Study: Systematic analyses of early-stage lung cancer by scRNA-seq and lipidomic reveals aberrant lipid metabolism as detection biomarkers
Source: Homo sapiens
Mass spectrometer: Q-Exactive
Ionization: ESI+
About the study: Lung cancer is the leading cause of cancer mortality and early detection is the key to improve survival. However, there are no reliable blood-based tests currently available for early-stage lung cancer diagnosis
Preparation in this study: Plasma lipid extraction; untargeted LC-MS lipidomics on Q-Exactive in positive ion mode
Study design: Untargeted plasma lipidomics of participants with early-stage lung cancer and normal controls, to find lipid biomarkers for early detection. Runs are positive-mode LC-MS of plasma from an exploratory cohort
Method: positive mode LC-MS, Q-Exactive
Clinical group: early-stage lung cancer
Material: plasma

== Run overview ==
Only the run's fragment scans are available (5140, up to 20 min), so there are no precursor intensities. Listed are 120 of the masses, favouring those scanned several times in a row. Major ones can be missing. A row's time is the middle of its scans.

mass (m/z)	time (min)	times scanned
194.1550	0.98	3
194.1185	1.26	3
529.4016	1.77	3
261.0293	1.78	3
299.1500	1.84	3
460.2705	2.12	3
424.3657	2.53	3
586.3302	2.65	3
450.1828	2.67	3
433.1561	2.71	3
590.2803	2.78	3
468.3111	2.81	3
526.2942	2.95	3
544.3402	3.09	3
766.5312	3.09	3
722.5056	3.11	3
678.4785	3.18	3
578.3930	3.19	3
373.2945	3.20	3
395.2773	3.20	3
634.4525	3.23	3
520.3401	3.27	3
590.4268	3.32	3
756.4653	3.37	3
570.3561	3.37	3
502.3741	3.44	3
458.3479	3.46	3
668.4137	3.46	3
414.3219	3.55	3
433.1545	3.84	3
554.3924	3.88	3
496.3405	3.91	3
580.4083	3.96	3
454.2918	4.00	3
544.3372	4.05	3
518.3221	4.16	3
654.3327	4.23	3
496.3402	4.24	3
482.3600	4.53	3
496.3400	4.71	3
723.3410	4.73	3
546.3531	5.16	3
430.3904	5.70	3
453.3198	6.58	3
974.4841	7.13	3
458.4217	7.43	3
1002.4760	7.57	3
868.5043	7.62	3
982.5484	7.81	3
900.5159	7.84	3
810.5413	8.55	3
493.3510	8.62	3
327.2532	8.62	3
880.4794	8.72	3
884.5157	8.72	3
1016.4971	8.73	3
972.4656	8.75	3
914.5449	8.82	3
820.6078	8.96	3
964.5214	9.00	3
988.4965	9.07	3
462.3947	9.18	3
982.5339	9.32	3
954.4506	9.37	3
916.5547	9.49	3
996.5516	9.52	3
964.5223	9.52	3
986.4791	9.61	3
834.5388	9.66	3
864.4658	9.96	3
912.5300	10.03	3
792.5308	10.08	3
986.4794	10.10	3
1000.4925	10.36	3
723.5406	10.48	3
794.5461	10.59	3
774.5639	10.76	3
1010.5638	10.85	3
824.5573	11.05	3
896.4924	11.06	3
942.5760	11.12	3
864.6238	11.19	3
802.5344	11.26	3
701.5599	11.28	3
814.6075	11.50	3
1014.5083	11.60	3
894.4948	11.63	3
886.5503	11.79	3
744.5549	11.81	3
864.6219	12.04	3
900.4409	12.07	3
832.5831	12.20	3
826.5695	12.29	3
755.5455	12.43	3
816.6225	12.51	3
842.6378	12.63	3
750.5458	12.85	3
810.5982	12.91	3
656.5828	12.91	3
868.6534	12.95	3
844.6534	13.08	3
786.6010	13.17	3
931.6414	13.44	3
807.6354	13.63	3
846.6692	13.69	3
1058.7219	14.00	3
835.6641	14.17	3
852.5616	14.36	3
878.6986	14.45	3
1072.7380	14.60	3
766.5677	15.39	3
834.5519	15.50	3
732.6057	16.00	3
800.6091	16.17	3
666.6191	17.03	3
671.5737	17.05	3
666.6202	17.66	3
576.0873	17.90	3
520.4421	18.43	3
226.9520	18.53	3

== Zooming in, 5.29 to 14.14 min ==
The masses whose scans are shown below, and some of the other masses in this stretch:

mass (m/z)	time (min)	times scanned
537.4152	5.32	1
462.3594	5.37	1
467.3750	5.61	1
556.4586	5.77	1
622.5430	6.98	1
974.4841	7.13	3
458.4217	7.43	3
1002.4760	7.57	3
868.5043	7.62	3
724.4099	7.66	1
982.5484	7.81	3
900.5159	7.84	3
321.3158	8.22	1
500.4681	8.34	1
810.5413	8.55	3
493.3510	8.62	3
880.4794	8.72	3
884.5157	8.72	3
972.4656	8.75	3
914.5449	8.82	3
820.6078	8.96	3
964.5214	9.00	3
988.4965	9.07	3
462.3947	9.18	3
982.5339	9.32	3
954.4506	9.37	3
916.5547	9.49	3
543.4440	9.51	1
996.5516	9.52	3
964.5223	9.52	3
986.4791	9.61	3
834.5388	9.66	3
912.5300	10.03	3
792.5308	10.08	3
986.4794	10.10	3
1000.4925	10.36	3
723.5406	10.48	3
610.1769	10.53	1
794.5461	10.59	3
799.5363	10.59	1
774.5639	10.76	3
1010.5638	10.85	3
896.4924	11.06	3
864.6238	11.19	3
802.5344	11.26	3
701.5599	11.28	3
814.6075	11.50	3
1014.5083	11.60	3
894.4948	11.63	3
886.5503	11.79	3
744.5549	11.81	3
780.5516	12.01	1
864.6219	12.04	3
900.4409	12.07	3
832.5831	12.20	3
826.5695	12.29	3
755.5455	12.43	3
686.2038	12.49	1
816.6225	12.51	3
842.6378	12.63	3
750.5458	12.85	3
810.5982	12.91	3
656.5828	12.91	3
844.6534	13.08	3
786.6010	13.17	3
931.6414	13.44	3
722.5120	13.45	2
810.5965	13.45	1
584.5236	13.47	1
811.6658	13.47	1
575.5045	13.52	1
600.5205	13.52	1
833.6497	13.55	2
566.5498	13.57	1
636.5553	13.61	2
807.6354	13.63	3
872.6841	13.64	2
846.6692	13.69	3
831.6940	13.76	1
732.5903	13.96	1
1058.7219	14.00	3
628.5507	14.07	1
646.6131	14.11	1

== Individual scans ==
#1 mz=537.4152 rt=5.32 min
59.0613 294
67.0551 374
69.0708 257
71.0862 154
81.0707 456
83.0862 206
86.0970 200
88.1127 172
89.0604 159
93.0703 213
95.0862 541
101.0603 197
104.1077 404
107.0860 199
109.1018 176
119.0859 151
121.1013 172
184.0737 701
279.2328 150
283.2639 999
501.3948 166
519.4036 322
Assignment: Neutral losses: 2 H2O to 501.3948. Fragments with one fitting formula: 121.1013 C9H13+, 119.0859 C9H11+, 109.1018 C8H13+, 107.0860 C8H11+, 104.1077 C5H14NO+, 95.0862 C7H11+, 93.0703 C7H9+, 89.0604 C4H9O2+, 88.1127 C5H14N+, 86.0970 C5H12N+, 83.0862 C6H11+, 81.0707 C6H9+, 71.0862 C5H11+, 69.0708 C5H9+, 67.0551 C5H7+, 59.0613 C2H7N2+. Formula: undetermined. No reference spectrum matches.

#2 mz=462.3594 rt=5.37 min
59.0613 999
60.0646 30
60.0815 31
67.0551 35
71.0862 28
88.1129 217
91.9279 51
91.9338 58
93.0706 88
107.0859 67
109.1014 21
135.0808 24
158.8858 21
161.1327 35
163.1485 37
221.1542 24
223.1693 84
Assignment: Fragments with one fitting formula: 107.0859 C8H11+, 93.0706 C7H9+, 88.1129 C5H14N+, 59.0613 C2H7N2+. Formula: undetermined. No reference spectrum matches.

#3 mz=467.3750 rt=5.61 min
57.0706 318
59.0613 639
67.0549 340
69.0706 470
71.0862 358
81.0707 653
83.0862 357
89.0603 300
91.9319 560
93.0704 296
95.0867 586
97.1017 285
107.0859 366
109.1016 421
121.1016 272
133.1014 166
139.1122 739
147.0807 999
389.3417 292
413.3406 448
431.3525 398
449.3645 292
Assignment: Tentative composition C28H51O5+. This scan alone may not settle the call.
Peaks:
- 57.0706 C4H9+
- 67.0549 C5H7+
- 69.0706 C5H9+
- 71.0862 C5H11+
- 81.0707 C6H9+
- 83.0862 C6H11+
- 93.0704 C7H9+
- 95.0867 C7H11+
- 97.1017 C7H13+
- 107.0859 C8H11+
- 109.1016 C8H13+
- 121.1016 C9H13+
- 133.1014 C10H13+
- 139.1122 C9H15O+
- 147.0807 C10H11O+
- 389.3417 C26H45O2+ loss of C2H6O3
- 431.3525 C28H47O3+ loss of 2 H2O
- 449.3645 C28H49O4+ loss of H2O

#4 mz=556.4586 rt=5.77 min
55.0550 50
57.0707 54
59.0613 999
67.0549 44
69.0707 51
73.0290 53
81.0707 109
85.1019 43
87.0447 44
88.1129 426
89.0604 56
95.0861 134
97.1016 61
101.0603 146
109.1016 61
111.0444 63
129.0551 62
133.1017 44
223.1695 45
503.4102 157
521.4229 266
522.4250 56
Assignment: Neutral losses: H2O + NH3 to 521.4229. Fragments with one fitting formula: 109.1016 C8H13+, 97.1016 C7H13+, 95.0861 C7H11+, 89.0604 C4H9O2+, 88.1129 C5H14N+, 81.0707 C6H9+, 73.0290 C3H5O2+, 69.0707 C5H9+, 59.0613 C2H7N2+, 57.0707 C4H9+. Formula: undetermined. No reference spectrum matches.

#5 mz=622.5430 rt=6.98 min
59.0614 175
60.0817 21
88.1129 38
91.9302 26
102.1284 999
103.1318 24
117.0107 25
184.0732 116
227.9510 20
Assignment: Fragments with one fitting formula: 102.1284 C6H16N+, 59.0614 C2H7N2+. Formula: undetermined. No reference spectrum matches.

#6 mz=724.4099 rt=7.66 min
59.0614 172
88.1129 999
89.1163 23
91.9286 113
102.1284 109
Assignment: Fragments with one fitting formula: 102.1284 C6H16N+, 88.1129 C5H14N+, 59.0614 C2H7N2+. Formula: undetermined. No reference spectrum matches.

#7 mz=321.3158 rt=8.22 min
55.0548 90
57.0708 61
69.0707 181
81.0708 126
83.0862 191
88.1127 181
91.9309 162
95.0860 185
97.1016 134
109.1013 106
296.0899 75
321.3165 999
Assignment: Composition C22H41O+; not identified further.
Peaks:
- 55.0548 C4H7+
- 57.0708 C4H9+
- 69.0707 C5H9+
- 81.0708 C6H9+
- 83.0862 C6H11+
- 95.0860 C7H11+
- 97.1016 C7H13+
- 109.1013 C8H13+
- 321.3165 C22H41O+ (precursor)

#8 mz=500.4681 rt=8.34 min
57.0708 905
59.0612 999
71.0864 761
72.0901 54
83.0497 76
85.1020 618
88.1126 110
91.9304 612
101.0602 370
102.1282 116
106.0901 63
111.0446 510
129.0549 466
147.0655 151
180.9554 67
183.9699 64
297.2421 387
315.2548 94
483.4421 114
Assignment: Likely formula C30H58O4 ([M+NH4]+, ion C30H62NO4+).
Peaks:
- 57.0708 C4H9+
- 71.0864 C5H11+
- 83.0497 C5H7O+
- 85.1020 C6H13+
- 101.0602 C5H9O2+
- 111.0446 C6H7O2+
- 129.0549 C6H9O3+
- 147.0655 C6H11O4+
- 315.2548 C18H35O4+ loss of C12H27N
- 483.4421 C30H59O4+ loss of NH3
Chance of each structure for C30H58O4 [M+NH4]+:
- bis(10-methylundecyl) hexanedioate, CC(C)CCCCCCCCCOC(=O)CCCCC(=O)OCCCCCCCCCC(C)C: 0.13
- didodecyl hexanedioate, CCCCCCCCCCCCOC(=O)CCCCC(=O)OCCCCCCCCCCCC: 0.10
- bis(2-butyloctyl) hexanedioate, CCCCCCC(CCCC)COC(=O)CCCCC(=O)OCC(CCCC)CCCCCC: 0.04
- bis(2-ethyldecyl) hexanedioate, CCCCCCCCC(CC)COC(=O)CCCCC(=O)OCC(CC)CCCCCCCC: 0.03
- other: 0.70

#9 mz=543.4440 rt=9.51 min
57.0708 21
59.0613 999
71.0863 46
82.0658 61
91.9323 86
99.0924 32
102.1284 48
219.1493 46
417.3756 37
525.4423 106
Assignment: Fragments with one fitting formula: 82.0658 C5H8N+, 59.0613 C2H7N2+. Formula: undetermined. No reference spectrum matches.

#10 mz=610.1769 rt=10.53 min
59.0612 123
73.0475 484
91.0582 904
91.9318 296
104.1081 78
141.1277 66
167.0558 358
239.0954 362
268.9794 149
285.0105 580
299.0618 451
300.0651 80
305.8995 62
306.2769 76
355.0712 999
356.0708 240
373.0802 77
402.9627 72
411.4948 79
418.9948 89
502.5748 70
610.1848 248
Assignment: Reads as siloxane background ion.

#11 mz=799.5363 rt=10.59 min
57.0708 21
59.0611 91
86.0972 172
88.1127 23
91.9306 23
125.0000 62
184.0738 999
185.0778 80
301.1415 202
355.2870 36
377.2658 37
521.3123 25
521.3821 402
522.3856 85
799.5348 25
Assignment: Fragments with one fitting formula: 86.0972 C5H12N+, 59.0611 C2H7N2+. Formula: undetermined. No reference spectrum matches.

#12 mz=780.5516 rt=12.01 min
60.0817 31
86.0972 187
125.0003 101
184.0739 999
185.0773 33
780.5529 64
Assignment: Level 3: PC 36:5 | C44H78NO8P | [M+H]+.
Peaks:
- 86.0972 C5H12N+
- 125.0003 C2H6O4P+
- 184.0739 C5H15NO4P+
- 780.5529 C44H79NO8P+ (precursor)

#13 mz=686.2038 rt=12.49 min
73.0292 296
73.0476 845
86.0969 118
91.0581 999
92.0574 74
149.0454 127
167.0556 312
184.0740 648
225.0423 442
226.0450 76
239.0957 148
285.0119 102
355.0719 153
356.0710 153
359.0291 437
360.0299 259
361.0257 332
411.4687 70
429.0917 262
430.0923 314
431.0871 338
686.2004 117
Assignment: Reads as siloxane background ion.

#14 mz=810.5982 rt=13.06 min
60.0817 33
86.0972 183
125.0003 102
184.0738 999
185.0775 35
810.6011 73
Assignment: [M+H]+ of PC 38:4, C46H84NO8P (rule-based lipid annotation).
Peaks:
- 86.0972 C5H12N+
- 125.0003 C2H6O4P+
- 184.0738 C5H15NO4P+
- 810.6011 C46H85NO8P+ (precursor)

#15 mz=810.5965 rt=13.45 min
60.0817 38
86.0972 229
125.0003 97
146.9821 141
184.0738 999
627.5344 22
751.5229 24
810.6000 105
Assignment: Likely formula C46H84NO8P ([M+H]+, ion C46H85NO8P+). Class: Glycerophospholipids.
Peaks:
- 86.0972 C5H12N+
- 125.0003 C2H6O4P+
- 184.0738 C5H15NO4P+
- 810.6000 C46H85NO8P+ (precursor)

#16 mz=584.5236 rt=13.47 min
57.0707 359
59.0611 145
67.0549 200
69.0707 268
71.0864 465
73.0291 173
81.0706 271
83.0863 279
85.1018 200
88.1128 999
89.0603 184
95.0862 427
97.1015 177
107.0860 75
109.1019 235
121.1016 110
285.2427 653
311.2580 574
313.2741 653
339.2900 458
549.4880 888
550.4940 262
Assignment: Composition C35H70NO5+; not identified further. Class: Glycerolipids.
Peaks:
- 57.0707 C4H9+
- 67.0549 C5H7+
- 69.0707 C5H9+
- 71.0864 C5H11+
- 73.0291 C3H5O2+
- 81.0706 C6H9+
- 83.0863 C6H11+
- 85.1018 C6H13+
- 95.0862 C7H11+
- 97.1015 C7H13+
- 107.0860 C8H11+
- 109.1019 C8H13+
- 121.1016 C9H13+
- 285.2427 C17H33O3+
- 311.2580 C19H35O3+
- 313.2741 C19H37O3+
- 339.2900 C21H39O3+
- 549.4880 C35H65O4+ loss of H2O + NH3

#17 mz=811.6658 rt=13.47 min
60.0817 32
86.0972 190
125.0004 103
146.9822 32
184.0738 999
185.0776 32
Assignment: Probably SM 42:3;O2, C47H91N2O6P, as [M+H]+.
Peaks:
- 86.0972 C5H12N+
- 125.0004 C2H6O4P+
- 184.0738 C5H15NO4P+

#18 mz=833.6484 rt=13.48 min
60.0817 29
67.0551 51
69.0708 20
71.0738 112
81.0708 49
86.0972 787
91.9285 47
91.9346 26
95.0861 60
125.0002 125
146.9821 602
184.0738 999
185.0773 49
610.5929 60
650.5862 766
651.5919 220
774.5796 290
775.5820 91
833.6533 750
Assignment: Appears at about the same time as scan 17, and together they fit one molecule, C47H91N2O6P, as [M+H]+ there and [M+Na]+ here. So this ion is probably C47H91N2NaO6P+.
Peaks:
- 67.0551 C5H7+
- 81.0708 C6H9+
- 86.0972 C5H12N+
- 95.0861 C7H11+
- 774.5796 C44H82NNaO6P+ loss of C3H9N
- 833.6533 C47H91N2NaO6P+ (precursor)

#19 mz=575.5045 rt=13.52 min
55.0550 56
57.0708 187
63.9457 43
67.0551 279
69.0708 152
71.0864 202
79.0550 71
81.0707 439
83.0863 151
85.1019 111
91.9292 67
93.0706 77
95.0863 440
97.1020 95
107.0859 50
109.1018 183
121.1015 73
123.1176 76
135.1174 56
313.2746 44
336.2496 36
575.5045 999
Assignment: Composition C37H67O4+; not identified further.
Peaks:
- 55.0550 C4H7+
- 57.0708 C4H9+
- 67.0551 C5H7+
- 69.0708 C5H9+
- 71.0864 C5H11+
- 79.0550 C6H7+
- 81.0707 C6H9+
- 83.0863 C6H11+
- 85.1019 C6H13+
- 93.0706 C7H9+
- 95.0863 C7H11+
- 97.1020 C7H13+
- 107.0859 C8H11+
- 109.1018 C8H13+
- 121.1015 C9H13+
- 123.1176 C9H15+
- 135.1174 C10H15+
- 313.2746 C19H37O3+
- 575.5045 C37H67O4+ (precursor)

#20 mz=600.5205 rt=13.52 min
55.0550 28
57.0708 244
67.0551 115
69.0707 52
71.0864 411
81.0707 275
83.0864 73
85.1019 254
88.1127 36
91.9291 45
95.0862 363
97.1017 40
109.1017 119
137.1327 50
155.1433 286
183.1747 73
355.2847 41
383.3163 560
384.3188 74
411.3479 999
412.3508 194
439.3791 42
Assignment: Level 3: TG 32:0 | C35H66O6 | [M+NH4]+.
Peaks:
- 57.0708 C4H9+
- 67.0551 C5H7+
- 69.0707 C5H9+
- 71.0864 C5H11+
- 81.0707 C6H9+
- 83.0864 C6H11+
- 85.1019 C6H13+
- 95.0862 C7H11+
- 109.1017 C8H13+
- 137.1327 C10H17+
- 155.1433 C10H19O+
- 183.1747 C12H23O+
- 355.2847 C21H39O4+
- 383.3163 C23H43O4+
- 411.3479 C25H47O4+ loss of C10H23NO2
- 439.3791 C27H51O4+ loss of C8H19NO2

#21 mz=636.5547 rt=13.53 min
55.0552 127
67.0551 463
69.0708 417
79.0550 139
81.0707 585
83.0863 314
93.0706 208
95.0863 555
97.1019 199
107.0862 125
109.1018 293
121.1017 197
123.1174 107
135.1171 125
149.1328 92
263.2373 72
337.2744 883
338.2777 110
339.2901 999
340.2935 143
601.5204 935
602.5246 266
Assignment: [M+NH4]+ of DG 18:1_18:2, C39H70O5 (rule-based lipid annotation).
Peaks:
- 55.0552 C4H7+
- 67.0551 C5H7+
- 69.0708 C5H9+
- 79.0550 C6H7+
- 81.0707 C6H9+
- 83.0863 C6H11+
- 93.0706 C7H9+
- 95.0863 C7H11+
- 97.1019 C7H13+
- 107.0862 C8H11+
- 109.1018 C8H13+
- 121.1017 C9H13+
- 123.1174 C9H15+
- 135.1171 C10H15+
- 149.1328 C11H17+
- 263.2373 C18H31O+
- 337.2744 C21H37O3+
- 339.2901 C21H39O3+
- 601.5204 C39H69O4+ loss of H2O + NH3

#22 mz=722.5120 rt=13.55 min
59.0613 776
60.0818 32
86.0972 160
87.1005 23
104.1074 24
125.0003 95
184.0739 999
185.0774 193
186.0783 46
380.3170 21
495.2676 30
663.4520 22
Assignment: Precursor ion composition C41H73NO7P+; no structure assigned.
Peaks:
- 86.0972 C5H12N+
- 125.0003 C2H6O4P+
- 184.0739 C5H15NO4P+

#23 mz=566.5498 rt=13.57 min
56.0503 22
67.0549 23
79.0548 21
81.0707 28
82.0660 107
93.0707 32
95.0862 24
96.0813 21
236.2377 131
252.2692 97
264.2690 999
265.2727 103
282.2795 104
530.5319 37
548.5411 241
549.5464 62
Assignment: Lipid: Cer 18:1;O2/18:0 (C36H71NO3, [M+H]+).
Peaks:
- 82.0660 C5H8N+
- 236.2377 C16H30N+
- 252.2692 C17H34N+
- 264.2690 C18H34N+
- 282.2795 C18H36NO+
- 548.5411 C36H70NO2+ loss of H2O

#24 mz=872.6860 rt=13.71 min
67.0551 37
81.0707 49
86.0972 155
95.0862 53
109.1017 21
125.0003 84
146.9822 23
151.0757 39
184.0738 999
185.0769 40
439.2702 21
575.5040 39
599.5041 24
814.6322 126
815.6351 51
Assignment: Fragments with one fitting formula: 95.0862 C7H11+, 86.0972 C5H12N+. Formula: undetermined. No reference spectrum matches.

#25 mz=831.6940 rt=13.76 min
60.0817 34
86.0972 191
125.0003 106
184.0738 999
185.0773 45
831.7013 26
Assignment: Composition C47H96N2O7P+; not identified further. Another ion of the same compound would help confirm this.
Peaks:
- 86.0972 C5H12N+
- 125.0003 C2H6O4P+
- 184.0738 C5H15NO4P+
- 831.7013 C47H96N2O7P+ (precursor)

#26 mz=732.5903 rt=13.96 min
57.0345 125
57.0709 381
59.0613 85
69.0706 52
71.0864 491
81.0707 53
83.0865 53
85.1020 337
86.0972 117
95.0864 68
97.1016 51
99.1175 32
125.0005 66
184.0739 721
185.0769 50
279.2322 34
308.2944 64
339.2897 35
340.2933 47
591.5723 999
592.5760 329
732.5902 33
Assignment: Composition C41H83NO7P+; not identified further. Class: Glycerophospholipids.
Peaks:
- 57.0345 C3H5O+
- 57.0709 C4H9+
- 69.0706 C5H9+
- 71.0864 C5H11+
- 81.0707 C6H9+
- 83.0865 C6H11+
- 85.1020 C6H13+
- 86.0972 C5H12N+
- 95.0864 C7H11+
- 97.1016 C7H13+
- 125.0005 C2H6O4P+
- 184.0739 C5H15NO4P+
- 308.2944 C20H38NO+
- 591.5723 C39H75O3+ loss of C2H8NO4P
- 732.5902 C41H83NO7P+ (precursor)

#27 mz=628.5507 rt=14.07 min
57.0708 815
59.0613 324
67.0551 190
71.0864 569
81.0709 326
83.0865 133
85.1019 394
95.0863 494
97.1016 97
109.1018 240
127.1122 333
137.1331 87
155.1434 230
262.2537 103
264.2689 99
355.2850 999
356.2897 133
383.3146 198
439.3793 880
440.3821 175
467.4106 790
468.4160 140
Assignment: [M+NH4]+ of TG 34:0, C37H70O6 (rule-based lipid annotation).
Peaks:
- 57.0708 C4H9+
- 67.0551 C5H7+
- 71.0864 C5H11+
- 81.0709 C6H9+
- 83.0865 C6H11+
- 85.1019 C6H13+
- 95.0863 C7H11+
- 97.1016 C7H13+
- 109.1018 C8H13+
- 127.1122 C8H15O+
- 137.1331 C10H17+
- 155.1434 C10H19O+
- 262.2537 C18H32N+
- 264.2689 C18H34N+
- 355.2850 C21H39O4+
- 439.3793 C27H51O4+ loss of C10H23NO2
- 467.4106 C29H55O4+ loss of C8H19NO2

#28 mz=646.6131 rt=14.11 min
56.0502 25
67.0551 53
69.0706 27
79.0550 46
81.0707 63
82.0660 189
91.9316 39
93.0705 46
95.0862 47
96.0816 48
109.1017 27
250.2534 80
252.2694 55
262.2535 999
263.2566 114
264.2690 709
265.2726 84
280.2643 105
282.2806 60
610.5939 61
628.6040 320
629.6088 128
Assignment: Lipid: Cer 42:3;O2 (C42H79NO3, [M+H]+).
Peaks:
- 67.0551 C5H7+
- 79.0550 C6H7+
- 81.0707 C6H9+
- 82.0660 C5H8N+
- 93.0705 C7H9+
- 95.0862 C7H11+
- 96.0816 C6H10N+
- 250.2534 C17H32N+
- 252.2694 C17H34N+
- 262.2535 C18H32N+
- 264.2690 C18H34N+
- 280.2643 C18H34NO+
- 282.2806 C18H36NO+
- 610.5939 C42H76NO+ loss of 2 H2O
- 628.6040 C42H78NO2+ loss of H2O

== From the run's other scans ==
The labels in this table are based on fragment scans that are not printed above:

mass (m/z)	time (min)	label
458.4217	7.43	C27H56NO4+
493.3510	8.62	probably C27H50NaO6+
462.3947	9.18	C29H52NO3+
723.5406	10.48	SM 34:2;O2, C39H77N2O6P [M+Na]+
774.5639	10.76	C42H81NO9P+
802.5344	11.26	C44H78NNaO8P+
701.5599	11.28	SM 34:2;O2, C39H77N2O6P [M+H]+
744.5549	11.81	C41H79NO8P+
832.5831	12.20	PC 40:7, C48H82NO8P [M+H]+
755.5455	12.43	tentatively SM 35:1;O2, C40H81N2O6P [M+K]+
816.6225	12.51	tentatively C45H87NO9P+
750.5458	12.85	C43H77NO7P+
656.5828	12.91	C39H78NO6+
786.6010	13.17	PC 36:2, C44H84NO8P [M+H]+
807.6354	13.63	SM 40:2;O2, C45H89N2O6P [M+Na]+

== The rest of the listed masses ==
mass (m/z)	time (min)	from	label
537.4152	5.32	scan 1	unassigned
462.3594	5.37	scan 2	unassigned
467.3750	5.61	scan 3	tentatively C28H51O5+
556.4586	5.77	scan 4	unassigned
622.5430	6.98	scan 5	unassigned
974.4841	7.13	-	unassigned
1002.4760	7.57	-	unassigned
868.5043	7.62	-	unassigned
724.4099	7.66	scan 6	unassigned
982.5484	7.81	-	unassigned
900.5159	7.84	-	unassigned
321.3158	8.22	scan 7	C22H41O+
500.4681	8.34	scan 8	probably C30H58O4 [M+NH4]+
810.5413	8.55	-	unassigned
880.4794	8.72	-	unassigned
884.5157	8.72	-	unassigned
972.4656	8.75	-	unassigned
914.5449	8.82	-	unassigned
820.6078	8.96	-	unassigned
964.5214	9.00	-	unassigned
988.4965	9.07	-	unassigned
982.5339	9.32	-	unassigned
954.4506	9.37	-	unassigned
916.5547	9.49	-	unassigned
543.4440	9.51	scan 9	unassigned
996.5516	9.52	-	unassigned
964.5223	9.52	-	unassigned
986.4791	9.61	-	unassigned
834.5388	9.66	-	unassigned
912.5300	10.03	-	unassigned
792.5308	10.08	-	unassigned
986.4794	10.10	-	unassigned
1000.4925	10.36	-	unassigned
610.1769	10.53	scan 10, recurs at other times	probably a siloxane background ion (perhaps background, or a peak's tail)
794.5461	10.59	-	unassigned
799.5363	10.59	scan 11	unassigned
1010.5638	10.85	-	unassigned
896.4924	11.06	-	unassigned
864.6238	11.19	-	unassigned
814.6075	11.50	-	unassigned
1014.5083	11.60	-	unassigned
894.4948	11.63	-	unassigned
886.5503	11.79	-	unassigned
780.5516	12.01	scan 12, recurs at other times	PC 36:5, C44H78NO8P [M+H]+ (perhaps background, or a peak's tail)
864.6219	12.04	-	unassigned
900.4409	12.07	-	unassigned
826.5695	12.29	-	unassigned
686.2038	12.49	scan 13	probably a siloxane background ion
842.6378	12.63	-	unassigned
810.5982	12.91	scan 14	PC 38:4, C46H84NO8P [M+H]+
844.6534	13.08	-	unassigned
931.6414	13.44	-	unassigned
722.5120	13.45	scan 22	C41H73NO7P+
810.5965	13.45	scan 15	probably C46H84NO8P [M+H]+
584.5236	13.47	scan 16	C35H70NO5+
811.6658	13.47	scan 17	likely SM 42:3;O2, C47H91N2O6P [M+H]+
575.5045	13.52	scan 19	C37H67O4+
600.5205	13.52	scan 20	TG 32:0, C35H66O6 [M+NH4]+
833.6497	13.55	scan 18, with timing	probably [M+Na]+ of the molecule that gives 811.6658 (likely SM 42:3;O2)
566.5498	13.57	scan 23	Cer 18:1;O2/18:0, C36H71NO3 [M+H]+
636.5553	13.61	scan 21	DG 18:1_18:2, C39H70O5 [M+NH4]+
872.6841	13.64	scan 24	unassigned
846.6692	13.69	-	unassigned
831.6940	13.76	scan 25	probably C47H96N2O7P+
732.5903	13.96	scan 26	C41H83NO7P+
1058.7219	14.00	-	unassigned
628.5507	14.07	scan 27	TG 34:0, C37H70O6 [M+NH4]+
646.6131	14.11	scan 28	Cer 42:3;O2, C42H79NO3 [M+H]+

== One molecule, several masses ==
- At 13.47 min, 2 masses probably come from one molecule, likely SM 42:3;O2 (C47H91N2O6P): 811.6658 [M+H]+ and 833.6497 [M+Na]+.